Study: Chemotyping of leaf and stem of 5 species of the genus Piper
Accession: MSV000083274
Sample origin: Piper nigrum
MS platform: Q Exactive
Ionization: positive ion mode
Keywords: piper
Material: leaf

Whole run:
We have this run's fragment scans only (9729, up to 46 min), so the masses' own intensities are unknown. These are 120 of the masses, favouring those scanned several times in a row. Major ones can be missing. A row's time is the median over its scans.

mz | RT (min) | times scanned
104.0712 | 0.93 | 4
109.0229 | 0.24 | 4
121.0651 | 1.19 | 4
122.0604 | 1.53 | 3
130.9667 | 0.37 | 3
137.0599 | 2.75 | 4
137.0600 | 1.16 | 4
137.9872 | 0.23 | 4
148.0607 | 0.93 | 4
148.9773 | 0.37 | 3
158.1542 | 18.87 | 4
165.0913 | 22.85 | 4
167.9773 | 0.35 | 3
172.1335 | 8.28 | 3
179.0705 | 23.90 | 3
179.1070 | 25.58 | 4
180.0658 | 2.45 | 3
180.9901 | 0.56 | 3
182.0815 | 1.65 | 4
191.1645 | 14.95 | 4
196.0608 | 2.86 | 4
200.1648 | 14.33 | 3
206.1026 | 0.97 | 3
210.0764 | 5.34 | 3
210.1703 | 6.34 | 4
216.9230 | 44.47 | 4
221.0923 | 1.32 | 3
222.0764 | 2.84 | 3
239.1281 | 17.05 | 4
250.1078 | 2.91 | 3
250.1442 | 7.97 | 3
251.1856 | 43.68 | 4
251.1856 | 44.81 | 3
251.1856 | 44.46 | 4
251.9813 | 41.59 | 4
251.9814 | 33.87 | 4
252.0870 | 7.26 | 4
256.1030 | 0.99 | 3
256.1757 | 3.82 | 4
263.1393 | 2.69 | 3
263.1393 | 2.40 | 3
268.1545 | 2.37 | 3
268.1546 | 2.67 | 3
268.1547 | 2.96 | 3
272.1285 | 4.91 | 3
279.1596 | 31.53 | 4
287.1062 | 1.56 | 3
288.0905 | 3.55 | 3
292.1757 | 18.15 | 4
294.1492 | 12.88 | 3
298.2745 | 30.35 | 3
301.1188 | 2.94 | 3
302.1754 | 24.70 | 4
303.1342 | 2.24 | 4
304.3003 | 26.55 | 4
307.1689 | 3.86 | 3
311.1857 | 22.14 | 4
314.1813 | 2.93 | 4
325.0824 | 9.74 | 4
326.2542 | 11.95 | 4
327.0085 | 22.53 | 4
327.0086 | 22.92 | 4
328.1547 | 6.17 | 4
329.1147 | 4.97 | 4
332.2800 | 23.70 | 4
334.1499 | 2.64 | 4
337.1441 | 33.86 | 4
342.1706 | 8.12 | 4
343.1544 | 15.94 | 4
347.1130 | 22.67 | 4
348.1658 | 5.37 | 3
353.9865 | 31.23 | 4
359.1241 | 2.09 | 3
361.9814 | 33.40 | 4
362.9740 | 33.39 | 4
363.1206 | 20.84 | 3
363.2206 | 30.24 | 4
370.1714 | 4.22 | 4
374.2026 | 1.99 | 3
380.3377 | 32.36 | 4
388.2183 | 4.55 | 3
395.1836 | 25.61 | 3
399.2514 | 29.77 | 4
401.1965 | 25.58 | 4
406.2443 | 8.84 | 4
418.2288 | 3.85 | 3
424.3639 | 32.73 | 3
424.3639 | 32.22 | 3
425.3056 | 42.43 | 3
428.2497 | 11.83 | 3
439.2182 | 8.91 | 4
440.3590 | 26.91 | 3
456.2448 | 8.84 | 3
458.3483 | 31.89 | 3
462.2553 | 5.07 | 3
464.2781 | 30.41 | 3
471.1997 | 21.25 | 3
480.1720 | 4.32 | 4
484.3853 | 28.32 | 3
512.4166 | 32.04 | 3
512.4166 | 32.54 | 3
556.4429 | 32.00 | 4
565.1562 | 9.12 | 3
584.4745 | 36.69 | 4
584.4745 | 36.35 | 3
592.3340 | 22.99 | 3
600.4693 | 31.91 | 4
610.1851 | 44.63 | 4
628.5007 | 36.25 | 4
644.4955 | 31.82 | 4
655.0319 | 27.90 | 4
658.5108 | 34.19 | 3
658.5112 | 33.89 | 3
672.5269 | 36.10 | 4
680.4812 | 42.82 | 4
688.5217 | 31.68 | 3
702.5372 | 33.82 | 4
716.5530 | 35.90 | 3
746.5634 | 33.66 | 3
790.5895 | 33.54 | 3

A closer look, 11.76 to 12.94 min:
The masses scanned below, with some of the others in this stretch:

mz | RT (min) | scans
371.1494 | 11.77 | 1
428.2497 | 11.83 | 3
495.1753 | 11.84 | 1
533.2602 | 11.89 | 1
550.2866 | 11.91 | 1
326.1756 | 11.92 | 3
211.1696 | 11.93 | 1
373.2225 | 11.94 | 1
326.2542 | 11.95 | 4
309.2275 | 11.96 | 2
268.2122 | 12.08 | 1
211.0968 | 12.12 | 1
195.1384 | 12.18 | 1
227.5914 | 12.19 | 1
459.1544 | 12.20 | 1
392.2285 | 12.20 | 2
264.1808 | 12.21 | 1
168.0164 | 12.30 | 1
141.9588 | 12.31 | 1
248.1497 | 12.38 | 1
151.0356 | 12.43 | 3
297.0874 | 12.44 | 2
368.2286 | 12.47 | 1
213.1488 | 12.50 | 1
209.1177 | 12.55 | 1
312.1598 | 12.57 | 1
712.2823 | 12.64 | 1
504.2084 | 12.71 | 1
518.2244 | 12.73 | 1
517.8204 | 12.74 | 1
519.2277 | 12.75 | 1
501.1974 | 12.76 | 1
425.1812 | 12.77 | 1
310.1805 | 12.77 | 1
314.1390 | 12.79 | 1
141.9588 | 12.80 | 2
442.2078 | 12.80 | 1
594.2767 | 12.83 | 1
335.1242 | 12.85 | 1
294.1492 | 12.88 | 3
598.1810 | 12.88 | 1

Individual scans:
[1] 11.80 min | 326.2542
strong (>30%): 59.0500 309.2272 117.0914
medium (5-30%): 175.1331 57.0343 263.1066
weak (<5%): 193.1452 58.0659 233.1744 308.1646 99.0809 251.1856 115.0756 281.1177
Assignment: Tentatively PPG (5), CC(O)COC(C)COC(C)COC(C)COC(C)CO (C15H32O6, [M+NH4]+).
Peak formulas, by exact mass: 57.0343 C3H5O+; 59.0500 C3H7O+; 117.0914 C6H13O2+; 175.1331 C9H19O3+; 309.2272 C15H33O6+
Structure candidates for C15H32O6 [M+NH4]+, most likely first: PPG (5), CC(O)COC(C)COC(C)COC(C)COC(C)CO: 0.70; OCCCOCCCOCCCOCCCOCCCO: 0.09; CC(O)COCC(C)OC(C)COCC(C)OC(C)CO: 0.03; other: 0.18

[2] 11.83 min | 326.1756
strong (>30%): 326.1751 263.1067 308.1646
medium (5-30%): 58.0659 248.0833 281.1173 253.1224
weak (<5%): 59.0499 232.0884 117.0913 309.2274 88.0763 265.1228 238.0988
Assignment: Ion formula C20H24NO3+; adduct and structure open.
Peak formulas, by exact mass: 58.0659 C3H8N+; 59.0499 C3H7O+; 88.0763 C4H10NO+; 117.0913 C6H13O2+; 248.0833 C17H12O2+•; 253.1224 C17H17O2+; 263.1067 C18H15O2+; 281.1173 C18H17O3+; 308.1646 C20H22NO2+; 326.1751 C20H24NO3+ precursor

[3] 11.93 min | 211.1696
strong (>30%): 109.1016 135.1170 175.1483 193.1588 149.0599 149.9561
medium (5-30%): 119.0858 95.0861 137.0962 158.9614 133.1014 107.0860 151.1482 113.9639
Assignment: Ion formula C13H23O2+; adduct and structure open.
Peak formulas, by exact mass: 95.0861 C7H11+; 107.0860 C8H11+; 109.1016 C8H13+; 133.1014 C10H13+; 135.1170 C10H15+; 137.0962 C9H13O+; 151.1482 C11H19+; 175.1483 C13H19+; 193.1588 C13H21O+

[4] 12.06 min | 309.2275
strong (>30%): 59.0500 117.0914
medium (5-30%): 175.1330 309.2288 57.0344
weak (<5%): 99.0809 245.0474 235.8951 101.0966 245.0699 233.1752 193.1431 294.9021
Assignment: This mass peaks at the same time as that of scan 1, and the two masses fit one molecule, C15H32O6, as [M+NH4]+ there and [M+H]+ here. The ion is then C15H33O6+.
Peak formulas, by exact mass: 57.0344 C3H5O+; 59.0500 C3H7O+; 117.0914 C6H13O2+; 175.1330 C9H19O3+; 309.2288 C15H33O6+ precursor

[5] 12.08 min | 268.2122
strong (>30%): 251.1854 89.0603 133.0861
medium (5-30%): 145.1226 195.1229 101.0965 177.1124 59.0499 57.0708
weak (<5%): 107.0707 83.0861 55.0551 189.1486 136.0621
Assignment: [M+NH4]+ of C12H26O5: Tetraethyleneglycol monobutyl ether, CCCCOCCOCCOCCOCCO.
Peak formulas, by exact mass: 55.0551 C4H7+; 57.0708 C4H9+ (piece *CCCC); 59.0499 C3H7O+; 83.0861 C6H11+; 89.0603 C4H9O2+ (piece *CCOCCO); 101.0965 C6H13O+ (piece *CCOCCCC); 107.0707 C4H11O3+ (piece *OCCOCCO); 133.0861 C6H13O3+ (piece *CCOCCOCCO); 145.1226 C8H17O2+ (piece *CCOCCOCCCC); 189.1486 C10H21O3+ (piece *CCOCCOCCOCCCC); 195.1229 C8H19O5+ (piece *OCCOCCOCCOCCO); 251.1854 C12H27O5+
Structure candidates for C12H26O5 [M+NH4]+, most likely first: Tetraethyleneglycol monobutyl ether, CCCCOCCOCCOCCOCCO: 0.91; other: 0.09

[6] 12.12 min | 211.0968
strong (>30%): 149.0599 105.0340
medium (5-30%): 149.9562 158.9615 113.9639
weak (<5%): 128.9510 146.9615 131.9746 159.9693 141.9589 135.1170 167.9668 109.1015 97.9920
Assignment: Ion C11H15O4+, likely [M+H]+ of C11H14O4; structure open. This scan alone may not settle the call.
Peak formulas, by exact mass: 105.0340 C7H5O+; 149.0599 C9H9O2+
Structure candidates for C11H14O4 [M+H]+, most likely first: 2-(2-Hydroxyethoxy)ethyl benzoate, O=C(OCCOCCO)c1ccccc1: 0.35; other: 0.65

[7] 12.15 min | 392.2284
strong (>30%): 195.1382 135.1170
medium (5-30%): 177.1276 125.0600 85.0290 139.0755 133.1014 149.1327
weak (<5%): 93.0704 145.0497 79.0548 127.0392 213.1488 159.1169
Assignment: C18H30O8, seen as [M+NH4]+. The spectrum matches 2-[2-[(Z)-pent-2-enyl]-3-[3,4,5-trihydroxy-6-(hydroxymethyl)oxan-2-yl]oxycyclopentyl]acetic acid, CCC=CCC1C(CC(=O)O)CCC1OC1OC(CO)C(O)C(O)C1O (MSI level 2). Regioisomers cannot be ruled out by MS2.
Peak formulas, by exact mass: 85.0290 C4H5O2+; 125.0600 C7H9O2+; 127.0392 C6H7O3+; 133.1014 C10H13+; 135.1170 C10H15+; 139.0755 C8H11O2+; 145.0497 C6H9O4+; 149.1327 C11H17+; 177.1276 C12H17O+; 195.1382 C12H19O2+; 213.1488 C12H21O3+

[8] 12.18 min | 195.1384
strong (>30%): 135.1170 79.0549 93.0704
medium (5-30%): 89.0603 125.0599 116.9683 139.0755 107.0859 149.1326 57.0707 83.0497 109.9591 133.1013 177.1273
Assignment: Ion formula C12H19O2+; adduct and structure open.
Peak formulas, by exact mass: 57.0707 C4H9+; 79.0549 C6H7+; 83.0497 C5H7O+; 93.0704 C7H9+; 107.0859 C8H11+; 125.0599 C7H9O2+; 133.1013 C10H13+; 135.1170 C10H15+; 139.0755 C8H11O2+; 149.1326 C11H17+; 177.1273 C12H17O+

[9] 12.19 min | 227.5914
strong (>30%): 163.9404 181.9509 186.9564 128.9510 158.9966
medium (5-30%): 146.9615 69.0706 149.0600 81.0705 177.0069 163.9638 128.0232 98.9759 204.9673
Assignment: No formula scored well. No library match.

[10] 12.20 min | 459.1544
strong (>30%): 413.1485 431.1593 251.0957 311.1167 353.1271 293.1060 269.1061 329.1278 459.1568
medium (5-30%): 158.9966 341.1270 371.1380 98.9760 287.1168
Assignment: Precursor loses CO to 431.1593, CH2O2 to 413.1485. No formula scored well. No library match.

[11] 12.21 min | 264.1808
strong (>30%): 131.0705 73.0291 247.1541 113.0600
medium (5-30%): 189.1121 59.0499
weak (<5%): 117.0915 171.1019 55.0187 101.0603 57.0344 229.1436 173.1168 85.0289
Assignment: Ion C12H26NO5+, likely [M+NH4]+ of C12H22O5; structure open.
Peak formulas, by exact mass: 59.0499 C3H7O+; 73.0291 C3H5O2+; 113.0600 C6H9O2+; 131.0705 C6H11O3+; 189.1121 C9H17O4+; 247.1541 C12H23O5+
Structure candidates for C12H22O5 [M+NH4]+, most likely first: O=C1CCOCCCOCCCOCCCO1 (in silico): 0.15; other: 0.85

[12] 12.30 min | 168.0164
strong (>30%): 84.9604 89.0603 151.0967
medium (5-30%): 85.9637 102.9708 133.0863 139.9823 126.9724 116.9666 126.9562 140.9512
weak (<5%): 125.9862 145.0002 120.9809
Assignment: Reads as inorganic or metal-containing ion.

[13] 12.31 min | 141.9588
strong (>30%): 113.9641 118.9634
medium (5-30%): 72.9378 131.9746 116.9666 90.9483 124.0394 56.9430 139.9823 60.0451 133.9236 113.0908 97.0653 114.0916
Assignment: Reads as inorganic or metal-containing ion.

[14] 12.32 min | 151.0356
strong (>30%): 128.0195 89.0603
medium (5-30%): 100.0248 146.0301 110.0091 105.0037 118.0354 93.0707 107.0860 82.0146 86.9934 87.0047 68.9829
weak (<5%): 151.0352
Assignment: Likely magnesium adduct ion: MgC5H7N2O2+.

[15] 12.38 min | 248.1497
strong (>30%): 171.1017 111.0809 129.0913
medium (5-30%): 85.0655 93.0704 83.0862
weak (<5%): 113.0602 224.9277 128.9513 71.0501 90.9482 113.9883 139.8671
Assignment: Ion C11H22NO5+, likely [M+NH4]+ of C11H18O5; structure open. Likely class: Carboxylic acids and derivatives.
Peak formulas, by exact mass: 83.0862 C6H11+; 85.0655 C5H9O+; 93.0704 C7H9+; 111.0809 C7H11O+; 129.0913 C7H13O2+; 171.1017 C9H15O3+
Structure candidates for C11H18O5 [M+NH4]+, most likely first: [(2S,3R,6S)-3-acetyloxy-6-methyloxan-2-yl]methyl acetate, CC(=O)OCC1OC(C)CCC1OC(C)=O: 0.06; CC(=O)OC1CC(C)OC(C)C1OC(C)=O (in silico): 0.03; [(2S,4R)-4-acetyloxy-6-methyloxan-2-yl]methyl acetate, CC(=O)OCC1CC(OC(C)=O)CC(C)O1: 0.03; other: 0.88

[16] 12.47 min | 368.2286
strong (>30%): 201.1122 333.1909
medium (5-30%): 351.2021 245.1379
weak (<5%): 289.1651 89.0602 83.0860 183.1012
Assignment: Ion C16H34NO8+, likely [M+NH4]+ of C16H30O8; structure open.
Peak formulas, by exact mass: 201.1122 C10H17O4+; 333.1909 C16H29O7+; 351.2021 C16H31O8+
Structure candidates for C16H30O8 [M+NH4]+, most likely first: O=C(O)CCCCCCC(=O)OCCOCCOCCOCCO: 0.48; O=C(CCCCCCC(=O)OCCOCCO)OCCOCCO (in silico): 0.05; other: 0.47

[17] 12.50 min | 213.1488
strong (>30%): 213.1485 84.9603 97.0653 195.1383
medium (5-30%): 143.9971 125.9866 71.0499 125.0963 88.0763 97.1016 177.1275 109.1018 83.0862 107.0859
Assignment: Ion formula C12H21O3+; adduct and structure open.
Peak formulas, by exact mass: 71.0499 C4H7O+; 83.0862 C6H11+; 97.0653 C6H9O+; 97.1016 C7H13+; 107.0859 C8H11+; 109.1018 C8H13+; 125.0963 C8H13O+; 177.1275 C12H17O+; 195.1383 C12H19O2+; 213.1485 C12H21O3+ precursor

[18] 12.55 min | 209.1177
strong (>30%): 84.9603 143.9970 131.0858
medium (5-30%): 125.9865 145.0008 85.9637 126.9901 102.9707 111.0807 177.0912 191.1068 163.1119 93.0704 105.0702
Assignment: Ion formula C12H17O3+; adduct and structure open. Some main peaks are unassigned, so the spectrum may be mixed.

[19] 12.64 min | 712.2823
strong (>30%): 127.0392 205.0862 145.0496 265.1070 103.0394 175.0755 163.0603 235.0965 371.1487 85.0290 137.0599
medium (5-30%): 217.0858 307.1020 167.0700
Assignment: Ion C33H46NO16+, likely [M+NH4]+ of C33H42O16; structure open. Likely class: Lignan glycosides.
Peak formulas, by exact mass: 85.0290 C4H5O2+; 103.0394 C4H7O3+; 127.0392 C6H7O3+; 137.0599 C8H9O2+; 145.0496 C6H9O4+; 163.0603 C6H11O5+; 167.0700 C9H11O3+; 175.0755 C11H11O2+; 205.0862 C12H13O3+; 217.0858 C13H13O3+; 235.0965 C13H15O4+; 265.1070 C14H17O5+; 371.1487 C21H23O6+
Structure candidates for C33H42O16 [M+NH4]+, most likely first: COc1cc(C2OCC3C(c4cc(OC)c(O)c(OC)c4)OCC23)ccc1OC1OC(COC(=O)CC(C)(O)CC(=O)O)C(O)C(O)C1O (in silico): 0.09; COc1cc(C2OCC3C(c4cc(OC)c(OC5OC(COC(=O)CC(C)(O)CC(=O)O)C(O)C(O)C5O)c(OC)c4)OCC23)ccc1O (in silico): 0.05; other: 0.86

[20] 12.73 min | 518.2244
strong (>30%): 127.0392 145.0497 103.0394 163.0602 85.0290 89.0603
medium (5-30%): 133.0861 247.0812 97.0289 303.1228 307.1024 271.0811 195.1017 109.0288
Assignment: Ion C23H36NO12+, likely [M+NH4]+ of C23H32O12; structure open. Likely class: Saccharolipids.
Peak formulas, by exact mass: 85.0290 C4H5O2+; 89.0603 C4H9O2+; 97.0289 C5H5O2+; 103.0394 C4H7O3+; 109.0288 C6H5O2+; 127.0392 C6H7O3+; 133.0861 C6H13O3+; 145.0497 C6H9O4+; 163.0602 C6H11O5+; 195.1017 C11H15O3+; 247.0812 C10H15O7+; 271.0811 C12H15O7+; 307.1024 C12H19O9+
Structure candidates for C23H32O12 [M+NH4]+, most likely first: C=CCc1cc(OC)c(OC2OC(COC(=O)CC(C)(O)CC(=O)O)C(O)C(O)C2O)c(OC)c1 (in silico): 0.22; other: 0.78

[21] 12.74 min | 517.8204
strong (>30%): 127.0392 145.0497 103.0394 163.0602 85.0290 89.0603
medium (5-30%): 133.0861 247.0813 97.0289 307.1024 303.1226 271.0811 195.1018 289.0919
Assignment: By mass alone: 163.0602 C6H11O5+, 145.0497 C6H9O4+, 133.0861 C6H13O3+, 127.0392 C6H7O3+, 103.0394 C4H7O3+, 97.0289 C5H5O2+, 89.0603 C4H9O2+, 85.0290 C4H5O2+. No formula scored well. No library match.

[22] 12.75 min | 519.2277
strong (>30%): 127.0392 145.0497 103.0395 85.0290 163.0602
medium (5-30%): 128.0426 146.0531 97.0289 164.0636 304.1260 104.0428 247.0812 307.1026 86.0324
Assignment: Ion C23H36NO12+, likely [M+NH4]+ of C23H32O12; structure open. What was isolated is the M+1 isotope of that ion.

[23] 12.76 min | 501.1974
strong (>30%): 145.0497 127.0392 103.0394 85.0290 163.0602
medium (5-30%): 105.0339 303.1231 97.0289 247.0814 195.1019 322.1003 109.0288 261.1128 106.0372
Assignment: Elutes with scan 20, and the two masses fit one molecule, C23H32O12, as [M+NH4]+ there and [M+H]+ here. So this ion is probably C23H33O12+.
Peak formulas, by exact mass: 85.0290 C4H5O2+; 97.0289 C5H5O2+; 103.0394 C4H7O3+; 105.0339 C7H5O+; 109.0288 C6H5O2+; 127.0392 C6H7O3+; 145.0497 C6H9O4+; 163.0602 C6H11O5+; 195.1019 C11H15O3+; 247.0814 C10H15O7+; 261.1128 C15H17O4+; 303.1231 C17H19O5+
Structure candidates for C23H32O12 [M+H]+, most likely first: C=CCc1cc(OC)c(OC2OC(COC(=O)CC(C)(O)CC(=O)O)C(O)C(O)C2O)c(OC)c1 (in silico): 0.21; other: 0.79

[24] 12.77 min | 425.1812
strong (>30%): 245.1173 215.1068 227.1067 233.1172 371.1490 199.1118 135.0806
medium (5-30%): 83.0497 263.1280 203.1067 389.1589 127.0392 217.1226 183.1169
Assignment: Ion C21H29O9+, likely [M+H]+ of C21H28O9; structure open.
Peak formulas, by exact mass: 83.0497 C5H7O+; 127.0392 C6H7O3+; 135.0806 C9H11O+; 183.1169 C14H15+; 199.1118 C14H15O+; 203.1067 C13H15O2+; 215.1068 C14H15O2+; 217.1226 C14H17O2+; 227.1067 C15H15O2+; 233.1172 C14H17O3+; 245.1173 C15H17O3+; 263.1280 C15H19O4+; 371.1490 C21H23O6+
Structure candidates for C21H28O9 [M+H]+, most likely first: CC(C=CC1(O)C(C)=CC(=O)CC1(C)COC(=O)CC(C)(O)CC(=O)O)=CC(=O)O: 0.43; CC(C=CC1(O)C(C)=CC(=O)CC1(C)CO)=CC(=O)OC(C)(CC(=O)O)CC(=O)O: 0.10; other: 0.47

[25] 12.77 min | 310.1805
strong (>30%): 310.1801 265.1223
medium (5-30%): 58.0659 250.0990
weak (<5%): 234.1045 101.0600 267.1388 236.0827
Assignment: Ion formula C20H24NO2+; adduct and structure open.
Peak formulas, by exact mass: 58.0659 C3H8N+; 250.0990 C17H14O2+•; 265.1223 C18H17O2+; 310.1801 C20H24NO2+ precursor

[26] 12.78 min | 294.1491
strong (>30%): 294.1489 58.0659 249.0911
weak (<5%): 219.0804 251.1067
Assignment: Ion C19H20NO2+, likely [M]+ of C19H20NO2; structure open.
Peak formulas, by exact mass: 58.0659 C3H8N+; 219.0804 C16H11O+; 249.0911 C17H13O2+; 294.1489 C19H20NO2+ precursor
Structure candidates, most likely first: C[N+]1(C)CCc2cc3c(c4c2C1Cc1ccccc1-4)OCO3 as [M]+: 0.48; stephenanthrine, CN(C)CCc1cc2c(c3c1ccc1ccccc13)OCO2 as [M+H]+: 0.12; other: 0.40

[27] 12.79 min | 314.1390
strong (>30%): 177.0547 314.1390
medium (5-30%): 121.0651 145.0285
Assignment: Ion formula C18H20NO4+; adduct and structure open.
Peak formulas, by exact mass: 121.0651 C8H9O+; 145.0285 C9H5O2+; 177.0547 C10H9O3+; 314.1390 C18H20NO4+ precursor

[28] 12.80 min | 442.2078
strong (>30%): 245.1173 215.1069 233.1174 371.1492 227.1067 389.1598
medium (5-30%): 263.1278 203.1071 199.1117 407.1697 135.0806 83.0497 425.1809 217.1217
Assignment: Elutes with scan 24, and together they fit one molecule, C21H28O9, as [M+H]+ there and [M+NH4]+ here. [M+NH4]+ of C21H28O9; a weak lead is CC(C=CC1(O)C(C)=CC(=O)CC1(C)COC(=O)CC(C)(O)CC(=O)O)=CC(=O)O or something close to it.
Peak formulas, by exact mass: 83.0497 C5H7O+; 135.0806 C9H11O+; 199.1117 C14H15O+; 203.1071 C13H15O2+; 215.1069 C14H15O2+; 227.1067 C15H15O2+; 233.1174 C14H17O3+; 245.1173 C15H17O3+; 263.1278 C15H19O4+; 371.1492 C21H23O6+; 389.1598 C21H25O7+; 407.1697 C21H27O8+; 425.1809 C21H29O9+
Structure candidates for C21H28O9 [M+NH4]+, most likely first: CC(C=CC1(O)C(C)=CC(=O)CC1(C)COC(=O)CC(C)(O)CC(=O)O)=CC(=O)O: 0.24; CC(C=CC1(O)C(C)=CC(=O)CC1(C)CO)=CC(=O)OC(C)(CC(=O)O)CC(=O)O: 0.05; other: 0.71

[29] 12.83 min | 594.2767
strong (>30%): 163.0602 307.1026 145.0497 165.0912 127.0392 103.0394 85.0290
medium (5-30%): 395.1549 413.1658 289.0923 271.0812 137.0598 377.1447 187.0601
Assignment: Ion C26H44NO14+, likely [M+NH4]+ of C26H40O14; structure open.
Peak formulas, by exact mass: 85.0290 C4H5O2+; 103.0394 C4H7O3+; 127.0392 C6H7O3+; 137.0598 C8H9O2+; 145.0497 C6H9O4+; 163.0602 C6H11O5+; 165.0912 C10H13O2+; 187.0601 C8H11O5+; 271.0812 C12H15O7+; 289.0923 C12H17O8+; 307.1026 C12H19O9+; 377.1447 C16H25O10+; 395.1549 C16H27O11+; 413.1658 C16H29O12+

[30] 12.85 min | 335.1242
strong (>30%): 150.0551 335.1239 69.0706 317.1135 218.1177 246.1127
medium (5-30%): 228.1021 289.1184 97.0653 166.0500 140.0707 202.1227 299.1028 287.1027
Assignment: Ion formula C16H19N2O6+; adduct and structure open.
Peak formulas, by exact mass: 69.0706 C5H9+; 97.0653 C6H9O+; 140.0707 C7H10NO2+; 150.0551 C8H8NO2+; 166.0500 C8H8NO3+; 202.1227 C13H16NO+; 218.1177 C13H16NO2+; 228.1021 C14H14NO2+; 246.1127 C14H16NO3+; 287.1027 C15H15N2O4+; 289.1184 C15H17N2O4+; 299.1028 C16H15N2O4+; 317.1135 C16H17N2O5+; 335.1239 C16H19N2O6+ precursor

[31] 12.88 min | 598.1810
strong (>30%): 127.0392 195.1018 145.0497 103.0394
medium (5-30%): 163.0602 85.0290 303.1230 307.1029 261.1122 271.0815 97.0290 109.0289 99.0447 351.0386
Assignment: By mass alone: 163.0602 C6H11O5+, 145.0497 C6H9O4+, 127.0392 C6H7O3+, 109.0289 C6H5O2+, 103.0394 C4H7O3+, 99.0447 C5H7O2+, 97.0290 C5H5O2+, 85.0290 C4H5O2+. Candidate ion formulas, none certain: C30H29N3NaO9+ 0.10. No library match.

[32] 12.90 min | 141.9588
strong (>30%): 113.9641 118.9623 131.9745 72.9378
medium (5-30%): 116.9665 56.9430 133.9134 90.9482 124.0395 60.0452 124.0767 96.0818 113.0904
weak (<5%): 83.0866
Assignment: Reads as inorganic or metal-containing ion.

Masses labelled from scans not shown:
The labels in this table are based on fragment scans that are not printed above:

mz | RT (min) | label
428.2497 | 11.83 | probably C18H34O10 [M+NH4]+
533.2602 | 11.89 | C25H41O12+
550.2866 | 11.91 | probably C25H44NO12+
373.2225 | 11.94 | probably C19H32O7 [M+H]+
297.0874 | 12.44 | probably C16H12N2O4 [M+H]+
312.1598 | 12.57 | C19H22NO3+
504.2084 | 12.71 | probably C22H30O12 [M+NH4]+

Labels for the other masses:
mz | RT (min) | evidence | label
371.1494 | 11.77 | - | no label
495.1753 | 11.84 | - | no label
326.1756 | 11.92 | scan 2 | C20H24NO3+
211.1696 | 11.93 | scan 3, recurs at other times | C13H23O2+ (perhaps background, or a peak's tail)
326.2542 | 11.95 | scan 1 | tentatively PPG (5), C15H32O6 [M+NH4]+, usually a lab contaminant
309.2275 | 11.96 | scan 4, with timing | probably [M+H]+ of the molecule that gives 326.2542 (tentatively PPG (5)), usually a lab contaminant
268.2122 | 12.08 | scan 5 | Tetraethyleneglycol monobutyl ether, C12H26O5 [M+NH4]+, usually a lab contaminant
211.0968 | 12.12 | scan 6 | probably C11H14O4 [M+H]+
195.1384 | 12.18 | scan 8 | C12H19O2+
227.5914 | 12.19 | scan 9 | no label
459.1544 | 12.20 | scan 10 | no label
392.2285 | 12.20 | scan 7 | putatively 2-[2-[(Z)-pent-2-enyl]-3-[3,4,5-trihydroxy-6-(hydroxymethyl)oxan-2-yl]oxycyclopentyl]acetic acid or an isomer, C18H30O8 [M+NH4]+
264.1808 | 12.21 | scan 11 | probably C12H22O5 [M+NH4]+
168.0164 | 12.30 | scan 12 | probably an inorganic or metal-containing ion
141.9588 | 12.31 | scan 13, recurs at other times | probably an inorganic or metal-containing ion (perhaps background, or a peak's tail)
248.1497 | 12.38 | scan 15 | probably C11H18O5 [M+NH4]+
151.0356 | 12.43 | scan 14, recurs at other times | probably a magnesium adduct ion (perhaps background, or a peak's tail)
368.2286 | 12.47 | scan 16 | probably C16H30O8 [M+NH4]+
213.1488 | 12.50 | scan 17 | C12H21O3+
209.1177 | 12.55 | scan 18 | probably C12H17O3+ (the spectrum may be mixed)
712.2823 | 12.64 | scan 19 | probably C33H42O16 [M+NH4]+
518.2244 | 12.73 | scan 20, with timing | probably [M+NH4]+ of the molecule that gives 501.1974 (C23H32O12)
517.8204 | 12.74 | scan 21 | no label
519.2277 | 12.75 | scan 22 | perhaps an isotope peak of C23H36NO12+
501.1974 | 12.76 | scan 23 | probably C23H32O12 [M+H]+
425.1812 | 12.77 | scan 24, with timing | probably [M+H]+ of the molecule that gives 442.2078 (C21H28O9)
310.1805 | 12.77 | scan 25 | C20H24NO2+
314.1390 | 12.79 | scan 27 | C18H20NO4+
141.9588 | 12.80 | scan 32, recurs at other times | probably an inorganic or metal-containing ion (perhaps background, or a peak's tail)
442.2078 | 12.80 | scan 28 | tentatively CC(C=CC1(O)C(C)=CC(=O)CC1(C)COC(=O)CC(C)(O)CC(=O)O)=CC(=O)O or an isomer, C21H28O9 [M+NH4]+
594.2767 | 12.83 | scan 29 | probably C26H40O14 [M+NH4]+
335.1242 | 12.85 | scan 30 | C16H19N2O6+
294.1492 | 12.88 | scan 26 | probably C19H20NO2 [M]+
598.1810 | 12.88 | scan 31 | no label

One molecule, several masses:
- At 11.95 min, 2 masses probably come from one molecule, tentatively PPG (5) (C15H32O6), usually a lab contaminant: 326.2542 [M+NH4]+ and 309.2275 [M+H]+.
- At 12.76 min, 2 masses probably come from one molecule, C23H32O12: 501.1974 [M+H]+ and 518.2244 [M+NH4]+.
- At 12.80 min, 2 masses probably come from one molecule, tentatively CC(C=CC1(O)C(C)=CC(=O)CC1(C)COC(=O)CC(C)(O)CC(=O)O)=CC(=O)O or an isomer (C21H28O9): 442.2078 [M+NH4]+ and 425.1812 [M+H]+.